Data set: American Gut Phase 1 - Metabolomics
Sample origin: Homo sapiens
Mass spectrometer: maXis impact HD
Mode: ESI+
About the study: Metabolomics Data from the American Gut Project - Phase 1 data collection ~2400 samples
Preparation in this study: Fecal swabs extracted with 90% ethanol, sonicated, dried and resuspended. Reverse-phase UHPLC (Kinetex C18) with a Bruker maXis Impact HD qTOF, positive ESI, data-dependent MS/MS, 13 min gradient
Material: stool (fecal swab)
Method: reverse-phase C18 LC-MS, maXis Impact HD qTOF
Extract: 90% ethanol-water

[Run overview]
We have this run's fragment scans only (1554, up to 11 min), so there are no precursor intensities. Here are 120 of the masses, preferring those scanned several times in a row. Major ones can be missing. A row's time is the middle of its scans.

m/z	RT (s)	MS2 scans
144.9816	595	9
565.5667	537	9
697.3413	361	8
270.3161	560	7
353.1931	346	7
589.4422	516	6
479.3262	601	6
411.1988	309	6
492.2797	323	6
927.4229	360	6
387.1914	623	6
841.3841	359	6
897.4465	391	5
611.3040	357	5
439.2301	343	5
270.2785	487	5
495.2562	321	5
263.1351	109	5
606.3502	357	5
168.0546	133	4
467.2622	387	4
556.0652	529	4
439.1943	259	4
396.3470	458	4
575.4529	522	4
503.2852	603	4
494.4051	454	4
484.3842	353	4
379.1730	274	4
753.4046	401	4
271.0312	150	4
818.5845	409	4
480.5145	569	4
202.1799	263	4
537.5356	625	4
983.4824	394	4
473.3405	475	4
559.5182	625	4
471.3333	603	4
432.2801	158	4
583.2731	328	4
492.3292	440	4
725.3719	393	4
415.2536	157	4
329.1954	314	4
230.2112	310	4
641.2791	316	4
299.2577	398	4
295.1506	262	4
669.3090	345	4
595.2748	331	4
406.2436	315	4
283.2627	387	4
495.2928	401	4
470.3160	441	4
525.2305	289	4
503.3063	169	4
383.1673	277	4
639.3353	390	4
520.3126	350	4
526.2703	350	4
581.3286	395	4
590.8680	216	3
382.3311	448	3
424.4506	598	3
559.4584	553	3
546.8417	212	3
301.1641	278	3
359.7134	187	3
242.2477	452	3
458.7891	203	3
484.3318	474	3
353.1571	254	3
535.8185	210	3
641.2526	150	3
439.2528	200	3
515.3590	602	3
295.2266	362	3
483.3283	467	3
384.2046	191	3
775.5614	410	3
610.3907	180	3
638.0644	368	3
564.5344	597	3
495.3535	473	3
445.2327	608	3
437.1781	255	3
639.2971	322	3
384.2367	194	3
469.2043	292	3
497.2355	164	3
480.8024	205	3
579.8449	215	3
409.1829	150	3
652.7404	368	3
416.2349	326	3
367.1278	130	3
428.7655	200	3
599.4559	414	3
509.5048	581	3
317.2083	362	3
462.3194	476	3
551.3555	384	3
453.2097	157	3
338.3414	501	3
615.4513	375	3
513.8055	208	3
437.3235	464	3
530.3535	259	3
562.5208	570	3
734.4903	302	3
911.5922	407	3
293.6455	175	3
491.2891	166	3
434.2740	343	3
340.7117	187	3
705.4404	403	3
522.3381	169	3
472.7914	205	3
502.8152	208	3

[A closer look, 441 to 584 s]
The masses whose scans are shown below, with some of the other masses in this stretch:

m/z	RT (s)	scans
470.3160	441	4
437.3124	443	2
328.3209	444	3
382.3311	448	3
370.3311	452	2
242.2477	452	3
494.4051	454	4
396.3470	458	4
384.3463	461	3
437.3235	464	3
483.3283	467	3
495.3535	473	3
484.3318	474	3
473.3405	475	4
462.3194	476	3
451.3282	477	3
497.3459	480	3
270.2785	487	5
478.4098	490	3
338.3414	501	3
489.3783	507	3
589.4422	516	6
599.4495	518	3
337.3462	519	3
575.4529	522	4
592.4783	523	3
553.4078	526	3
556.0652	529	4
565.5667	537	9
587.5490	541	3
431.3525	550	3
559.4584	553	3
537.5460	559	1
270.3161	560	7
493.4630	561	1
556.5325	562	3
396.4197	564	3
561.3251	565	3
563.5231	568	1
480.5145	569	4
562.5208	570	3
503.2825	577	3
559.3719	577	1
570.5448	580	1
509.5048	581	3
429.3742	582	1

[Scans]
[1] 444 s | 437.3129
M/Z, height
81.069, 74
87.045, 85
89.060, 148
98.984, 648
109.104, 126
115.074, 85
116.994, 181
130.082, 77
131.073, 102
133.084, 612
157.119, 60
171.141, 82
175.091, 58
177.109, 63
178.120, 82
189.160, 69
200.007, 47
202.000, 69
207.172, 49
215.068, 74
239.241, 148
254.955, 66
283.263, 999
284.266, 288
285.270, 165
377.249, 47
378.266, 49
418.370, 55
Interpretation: Best ion formula, uncertain: C22H45O8+. A better scan would help confirm this.

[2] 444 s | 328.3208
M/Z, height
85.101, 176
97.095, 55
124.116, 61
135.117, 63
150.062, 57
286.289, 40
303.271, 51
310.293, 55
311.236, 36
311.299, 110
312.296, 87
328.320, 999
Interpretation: Ion formula C20H42NO2+; adduct and structure open.

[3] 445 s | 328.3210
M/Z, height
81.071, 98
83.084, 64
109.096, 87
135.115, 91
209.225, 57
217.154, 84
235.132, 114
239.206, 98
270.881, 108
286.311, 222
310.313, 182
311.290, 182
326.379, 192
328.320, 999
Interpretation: Tentatively NAE 18:0, CCCCCCCCCCCCCCCCCC(=O)NCCO or a related isomer (C20H41NO2, [M+H]+).

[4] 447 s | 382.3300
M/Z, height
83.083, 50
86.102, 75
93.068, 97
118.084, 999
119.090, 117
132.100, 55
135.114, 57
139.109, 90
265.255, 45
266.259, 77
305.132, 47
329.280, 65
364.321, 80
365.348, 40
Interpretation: Ion formula C23H44NO3+; adduct and structure open. A better scan would help confirm this. Much of the strong signal is not assigned to this ion.

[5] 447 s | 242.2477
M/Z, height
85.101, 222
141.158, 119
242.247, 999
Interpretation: Ion formula C15H32NO+; adduct and structure open. A better scan would help confirm this. (p = 0.94).
Peak assignments:
242.247: C15H32NO+ (precursor)
85.101: C6H13+

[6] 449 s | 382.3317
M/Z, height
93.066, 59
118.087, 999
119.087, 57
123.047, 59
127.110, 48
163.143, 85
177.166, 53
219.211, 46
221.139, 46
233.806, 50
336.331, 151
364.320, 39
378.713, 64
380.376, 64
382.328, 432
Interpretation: Likely the lipid FA 18:1 amide of valine (C23H43NO3, [M+H]+). A better scan would help confirm this. (p = 0.74).
Peak assignments:
382.328: C23H44NO3+ (precursor)
219.211: C16H27+
118.087: C5H12NO2+

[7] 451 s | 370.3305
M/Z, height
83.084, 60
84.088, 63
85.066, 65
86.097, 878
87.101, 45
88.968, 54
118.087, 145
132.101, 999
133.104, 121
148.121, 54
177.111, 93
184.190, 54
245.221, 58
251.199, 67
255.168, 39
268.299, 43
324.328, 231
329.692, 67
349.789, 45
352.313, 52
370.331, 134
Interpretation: Ion formula C22H44NO3+; adduct and structure open. A better scan would help confirm this. (p = 0.98).
Peak assignments:
370.331: C22H44NO3+ (precursor)
268.299: C18H38N+
132.101: C6H14NO2+
118.087: C5H12NO2+
86.097: C5H12N+

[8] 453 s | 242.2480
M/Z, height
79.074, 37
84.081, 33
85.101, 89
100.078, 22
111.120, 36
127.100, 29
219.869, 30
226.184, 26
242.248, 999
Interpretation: Best ion formula, uncertain: C15H32NO+.

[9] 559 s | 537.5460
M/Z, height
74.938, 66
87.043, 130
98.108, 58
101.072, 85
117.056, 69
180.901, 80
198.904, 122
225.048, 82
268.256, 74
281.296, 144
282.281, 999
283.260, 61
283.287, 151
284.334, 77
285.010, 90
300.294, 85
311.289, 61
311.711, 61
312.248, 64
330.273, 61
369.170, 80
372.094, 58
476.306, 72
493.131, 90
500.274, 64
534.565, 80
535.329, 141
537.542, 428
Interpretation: Small ions: 87.043 C4H7O2+. No formula scored well. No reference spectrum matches.

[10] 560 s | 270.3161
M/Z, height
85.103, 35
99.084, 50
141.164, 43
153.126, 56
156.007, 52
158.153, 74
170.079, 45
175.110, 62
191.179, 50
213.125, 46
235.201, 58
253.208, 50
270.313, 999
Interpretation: Best ion formula, uncertain: C18H40N+.

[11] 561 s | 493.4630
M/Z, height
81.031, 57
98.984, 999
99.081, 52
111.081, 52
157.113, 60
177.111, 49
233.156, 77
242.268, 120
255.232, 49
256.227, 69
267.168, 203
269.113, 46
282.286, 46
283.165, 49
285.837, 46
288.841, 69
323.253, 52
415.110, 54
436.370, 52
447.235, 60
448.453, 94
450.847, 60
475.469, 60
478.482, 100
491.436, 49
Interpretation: Small ions: 111.081 C7H11O+, 99.081 C6H11O+. No formula scored well. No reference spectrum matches.

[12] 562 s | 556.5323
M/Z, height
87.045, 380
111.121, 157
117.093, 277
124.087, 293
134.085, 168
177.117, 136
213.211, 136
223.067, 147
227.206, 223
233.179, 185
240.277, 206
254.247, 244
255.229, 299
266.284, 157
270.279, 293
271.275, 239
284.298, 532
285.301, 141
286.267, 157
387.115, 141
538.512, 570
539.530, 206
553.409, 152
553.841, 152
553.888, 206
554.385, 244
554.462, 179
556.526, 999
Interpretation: Ion formula C34H70NO4+; adduct and structure open. A better scan would help confirm this. Much of the strong signal is not assigned to this ion.

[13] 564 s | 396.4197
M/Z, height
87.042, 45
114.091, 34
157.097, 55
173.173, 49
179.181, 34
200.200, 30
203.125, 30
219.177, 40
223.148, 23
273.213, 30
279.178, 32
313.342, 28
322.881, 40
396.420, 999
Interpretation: Best ion formula, uncertain: C26H54NO+. A better scan would help confirm this.

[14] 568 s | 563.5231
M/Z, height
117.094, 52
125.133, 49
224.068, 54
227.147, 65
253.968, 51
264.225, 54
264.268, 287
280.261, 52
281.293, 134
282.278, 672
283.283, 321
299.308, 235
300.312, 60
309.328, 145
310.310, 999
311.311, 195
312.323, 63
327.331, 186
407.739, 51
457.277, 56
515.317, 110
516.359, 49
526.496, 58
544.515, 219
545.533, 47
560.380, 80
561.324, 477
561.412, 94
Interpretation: Best ion formula, uncertain: C36H68NO3+. The selected precursor is its M+1 isotope peak.

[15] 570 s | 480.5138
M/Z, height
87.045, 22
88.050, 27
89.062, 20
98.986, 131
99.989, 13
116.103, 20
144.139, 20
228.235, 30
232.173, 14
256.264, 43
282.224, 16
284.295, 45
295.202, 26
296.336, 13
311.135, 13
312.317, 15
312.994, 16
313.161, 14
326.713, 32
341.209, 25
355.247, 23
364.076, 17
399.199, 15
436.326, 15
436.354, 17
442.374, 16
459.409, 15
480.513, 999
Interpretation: Best ion formula, uncertain: C32H66NO+.

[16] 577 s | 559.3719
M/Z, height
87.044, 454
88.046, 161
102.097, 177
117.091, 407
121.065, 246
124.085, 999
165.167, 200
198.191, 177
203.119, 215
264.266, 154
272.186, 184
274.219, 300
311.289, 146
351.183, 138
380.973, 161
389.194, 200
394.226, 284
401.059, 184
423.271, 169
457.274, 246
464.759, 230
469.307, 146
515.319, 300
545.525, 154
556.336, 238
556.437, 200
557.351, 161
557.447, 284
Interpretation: Small ions: 121.065 C8H9O+, 87.044 C4H7O2+. No formula scored well. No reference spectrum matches.

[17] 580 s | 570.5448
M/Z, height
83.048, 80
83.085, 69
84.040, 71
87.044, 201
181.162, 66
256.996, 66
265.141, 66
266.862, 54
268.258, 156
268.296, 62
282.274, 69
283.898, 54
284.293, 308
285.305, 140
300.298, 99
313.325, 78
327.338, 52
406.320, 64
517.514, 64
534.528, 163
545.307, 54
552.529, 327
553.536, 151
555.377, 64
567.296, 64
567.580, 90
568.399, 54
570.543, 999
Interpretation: Best ion formula, uncertain: C35H72NO4+.

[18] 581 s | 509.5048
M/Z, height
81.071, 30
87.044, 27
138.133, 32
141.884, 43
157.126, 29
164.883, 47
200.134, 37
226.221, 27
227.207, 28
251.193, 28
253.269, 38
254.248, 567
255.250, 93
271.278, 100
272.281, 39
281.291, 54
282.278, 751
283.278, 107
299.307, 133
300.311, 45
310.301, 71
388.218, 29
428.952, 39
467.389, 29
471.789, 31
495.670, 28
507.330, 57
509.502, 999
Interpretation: Best ion formula, uncertain: C32H65N2O2+. A better scan would help confirm this. (p = 0.77).
Peak assignments:
509.502: C32H65N2O2+ (precursor)
282.278: C18H36NO+
254.248: C16H32NO+
81.071: C6H9+
Ranked candidates for C32H64N2O2 [M+H]+:
N-[2-(tetradecanoylamino)ethyl]hexadecanamide, CCCCCCCCCCCCCCCC(=O)NCCNC(=O)CCCCCCCCCCCCC: 0.11
N-[4-(tetradecanoylamino)butyl]tetradecanamide, CCCCCCCCCCCCCC(=O)NCCCCNC(=O)CCCCCCCCCCCCC: 0.03
none of these: 0.86

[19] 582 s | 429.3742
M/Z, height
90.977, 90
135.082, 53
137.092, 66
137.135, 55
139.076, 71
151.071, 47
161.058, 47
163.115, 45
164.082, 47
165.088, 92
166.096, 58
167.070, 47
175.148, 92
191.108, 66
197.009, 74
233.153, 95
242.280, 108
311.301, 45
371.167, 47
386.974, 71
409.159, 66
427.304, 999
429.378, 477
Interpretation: Ion formula C29H49O2+; adduct and structure open. A better scan would help confirm this. Much of the strong signal is not assigned to this ion.

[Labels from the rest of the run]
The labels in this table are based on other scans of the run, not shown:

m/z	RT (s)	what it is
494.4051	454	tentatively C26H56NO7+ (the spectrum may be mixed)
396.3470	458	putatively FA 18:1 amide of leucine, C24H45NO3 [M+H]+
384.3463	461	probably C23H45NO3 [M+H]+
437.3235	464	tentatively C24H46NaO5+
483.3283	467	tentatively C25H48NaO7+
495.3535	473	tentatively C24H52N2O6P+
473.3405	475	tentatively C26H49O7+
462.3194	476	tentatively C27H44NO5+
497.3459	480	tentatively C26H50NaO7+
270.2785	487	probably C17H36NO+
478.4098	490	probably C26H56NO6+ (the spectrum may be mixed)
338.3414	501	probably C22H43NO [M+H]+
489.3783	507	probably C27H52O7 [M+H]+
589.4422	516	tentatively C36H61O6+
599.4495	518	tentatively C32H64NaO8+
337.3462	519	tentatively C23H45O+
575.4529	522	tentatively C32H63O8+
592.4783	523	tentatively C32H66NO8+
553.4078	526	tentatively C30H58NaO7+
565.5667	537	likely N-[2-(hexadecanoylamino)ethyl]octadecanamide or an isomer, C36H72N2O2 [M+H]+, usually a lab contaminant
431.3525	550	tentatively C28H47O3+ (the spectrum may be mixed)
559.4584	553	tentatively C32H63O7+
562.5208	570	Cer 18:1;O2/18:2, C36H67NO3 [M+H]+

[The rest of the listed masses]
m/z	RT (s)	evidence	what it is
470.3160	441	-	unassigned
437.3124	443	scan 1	tentatively C22H45O8+
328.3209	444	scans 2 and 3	tentatively NAE 18:0 or an isomer, C20H41NO2 [M+H]+
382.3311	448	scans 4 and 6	likely FA 18:1 amide of valine, C23H43NO3 [M+H]+
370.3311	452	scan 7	probably C22H44NO3+
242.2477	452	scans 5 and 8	probably C15H32NO+
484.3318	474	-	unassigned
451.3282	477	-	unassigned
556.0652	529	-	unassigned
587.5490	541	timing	probably [M+Na]+ of the molecule that gives 565.5667 (likely N-[2-(hexadecanoylamino)ethyl]octadecanamide or an isomer), usually a lab contaminant
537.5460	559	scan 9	unassigned
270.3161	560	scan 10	tentatively C18H40N+
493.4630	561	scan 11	unassigned
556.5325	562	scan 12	probably C34H70NO4+ (the spectrum may be mixed)
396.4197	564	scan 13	tentatively C26H54NO+
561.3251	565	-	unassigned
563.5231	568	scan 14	perhaps an isotope peak of C36H68NO3+
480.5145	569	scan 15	tentatively C32H66NO+
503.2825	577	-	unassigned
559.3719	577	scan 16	unassigned
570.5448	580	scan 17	tentatively C35H72NO4+
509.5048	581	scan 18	tentatively C32H65N2O2+
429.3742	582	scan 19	probably C29H49O2+ (the spectrum may be mixed)

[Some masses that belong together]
- At 537 s, 2 masses probably come from one molecule, likely N-[2-(hexadecanoylamino)ethyl]octadecanamide or an isomer (C36H72N2O2), usually a lab contaminant: 565.5667 [M+H]+ and 587.5490 [M+Na]+.